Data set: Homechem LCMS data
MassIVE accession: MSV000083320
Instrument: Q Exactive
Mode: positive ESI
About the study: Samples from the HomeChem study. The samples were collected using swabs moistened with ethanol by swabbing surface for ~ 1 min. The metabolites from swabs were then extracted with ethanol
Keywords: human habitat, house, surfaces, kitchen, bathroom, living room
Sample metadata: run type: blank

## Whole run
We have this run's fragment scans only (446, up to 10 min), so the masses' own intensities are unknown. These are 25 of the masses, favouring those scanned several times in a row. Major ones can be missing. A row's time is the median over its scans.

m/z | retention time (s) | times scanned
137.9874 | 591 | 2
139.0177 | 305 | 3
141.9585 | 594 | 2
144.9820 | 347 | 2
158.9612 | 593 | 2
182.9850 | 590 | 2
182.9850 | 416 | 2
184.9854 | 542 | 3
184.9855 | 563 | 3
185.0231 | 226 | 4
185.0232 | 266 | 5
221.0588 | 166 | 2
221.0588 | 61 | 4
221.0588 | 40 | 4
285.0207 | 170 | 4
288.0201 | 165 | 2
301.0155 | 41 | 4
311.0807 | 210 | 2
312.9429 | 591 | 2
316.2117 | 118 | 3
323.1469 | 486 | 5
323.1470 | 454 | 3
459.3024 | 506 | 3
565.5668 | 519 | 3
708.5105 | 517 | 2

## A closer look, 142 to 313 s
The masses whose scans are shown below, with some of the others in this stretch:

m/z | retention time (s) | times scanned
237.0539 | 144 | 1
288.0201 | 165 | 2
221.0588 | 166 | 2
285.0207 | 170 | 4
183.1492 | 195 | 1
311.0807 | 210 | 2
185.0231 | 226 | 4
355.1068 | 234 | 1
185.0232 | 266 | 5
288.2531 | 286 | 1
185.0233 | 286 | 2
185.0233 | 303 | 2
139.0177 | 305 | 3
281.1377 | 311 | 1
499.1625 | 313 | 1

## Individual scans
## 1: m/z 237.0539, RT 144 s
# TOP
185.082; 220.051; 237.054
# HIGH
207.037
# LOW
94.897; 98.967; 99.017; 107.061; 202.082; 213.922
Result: C10H10ClN4O+ fits the precursor's mass; [M+H]+ of C10H9ClN4O. Structure not assigned.
Fragment ions: 185.082 = C10H9N4+ (HClO lost); 220.051 = C10H9ClN4+•; 237.054 = precursor

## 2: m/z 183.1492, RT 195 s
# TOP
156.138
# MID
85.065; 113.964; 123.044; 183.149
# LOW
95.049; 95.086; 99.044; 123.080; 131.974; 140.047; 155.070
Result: C10H19N2O+; most likely C10H18N2O as [M+H]+. No structure assigned. (p = 0.94).
Fragment ions: 85.065 = C5H9O+ (C5H10N2 lost); 123.080 = C8H11O+ (C2H8N2 lost); 156.138 = C9H18NO+ (HCN lost); 183.149 = precursor

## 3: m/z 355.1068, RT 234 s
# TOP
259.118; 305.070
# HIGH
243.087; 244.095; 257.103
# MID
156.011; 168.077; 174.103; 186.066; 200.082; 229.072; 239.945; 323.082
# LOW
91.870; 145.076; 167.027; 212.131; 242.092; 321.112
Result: C14H19N4O5S+; most likely C14H18N4O5S as [M+H]+. No structure assigned. (p = 0.96).
Fragment ions: 145.076 = C9H9N2+; 156.011 = C6H6NO2S+; 167.027 = C7H7N2OS+; 168.077 = C7H10N3O2+; 174.103 = C10H12N3+; 186.066 = C10H8N3O+; 200.082 = C11H10N3O+; 229.072 = C11H9N4O2+; 242.092 = C13H12N3O2+; 243.087 = C12H11N4O2+; 244.095 = C12H12N4O2+•; 257.103 = C13H13N4O2+; 259.118 = C13H15N4O2+ (CH4O3S lost); 305.070 = C13H13N4O3S+; 323.082 = C13H15N4O4S+ (CH4O lost)

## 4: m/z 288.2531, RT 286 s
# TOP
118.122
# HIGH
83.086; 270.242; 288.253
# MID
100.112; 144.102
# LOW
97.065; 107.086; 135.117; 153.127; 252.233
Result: C16H34NO3+; most likely C16H33NO3 as [M+H]+. No structure assigned. (p = 1.00). Class: Fatty Acyls.
Fragment ions: 83.086 = C6H11+; 100.112 = C6H14N+; 118.122 = C6H16NO+; 144.102 = C7H14NO2+; 270.242 = C16H32NO2+ (H2O lost); 288.253 = precursor

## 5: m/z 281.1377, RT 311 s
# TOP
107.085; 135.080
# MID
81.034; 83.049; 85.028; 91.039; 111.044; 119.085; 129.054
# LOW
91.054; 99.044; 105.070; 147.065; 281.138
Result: Ion formula C15H21O5+; adduct and structure open. (p = 0.99).
Fragment ions: 81.034 = C5H5O+; 83.049 = C5H7O+; 85.028 = C4H5O2+; 91.039 = C3H7O3+; 107.085 = C8H11+; 111.044 = C6H7O2+; 119.085 = C9H11+; 129.054 = C6H9O3+; 135.080 = C9H11O+; 147.065 = C6H11O4+; 281.138 = precursor
Structure candidates for C15H22O6 [M+H-H2O]+, most likely first: Cc1ccc(C2OC(CO)C(O)C(C(O)CO)O2)cc1C, p=9%; Cc1ccc(C2OCC(O)C(C(O)C(O)CO)O2)c(C)c1, p=5%; not listed, p=86%

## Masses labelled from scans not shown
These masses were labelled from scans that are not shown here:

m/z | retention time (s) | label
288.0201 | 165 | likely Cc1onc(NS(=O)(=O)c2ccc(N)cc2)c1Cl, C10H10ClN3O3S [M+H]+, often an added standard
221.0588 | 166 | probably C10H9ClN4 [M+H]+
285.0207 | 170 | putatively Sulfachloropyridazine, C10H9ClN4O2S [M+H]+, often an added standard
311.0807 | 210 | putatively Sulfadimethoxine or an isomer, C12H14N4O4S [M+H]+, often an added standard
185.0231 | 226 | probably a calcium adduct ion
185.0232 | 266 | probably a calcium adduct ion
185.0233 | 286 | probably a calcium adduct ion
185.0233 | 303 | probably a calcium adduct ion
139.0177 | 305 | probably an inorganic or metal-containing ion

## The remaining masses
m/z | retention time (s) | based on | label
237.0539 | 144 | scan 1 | probably C10H9ClN4O [M+H]+
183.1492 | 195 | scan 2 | probably C10H18N2O [M+H]+
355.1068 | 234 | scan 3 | probably C14H18N4O5S [M+H]+
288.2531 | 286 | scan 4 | probably C16H33NO3 [M+H]+
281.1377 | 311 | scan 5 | C15H21O5+
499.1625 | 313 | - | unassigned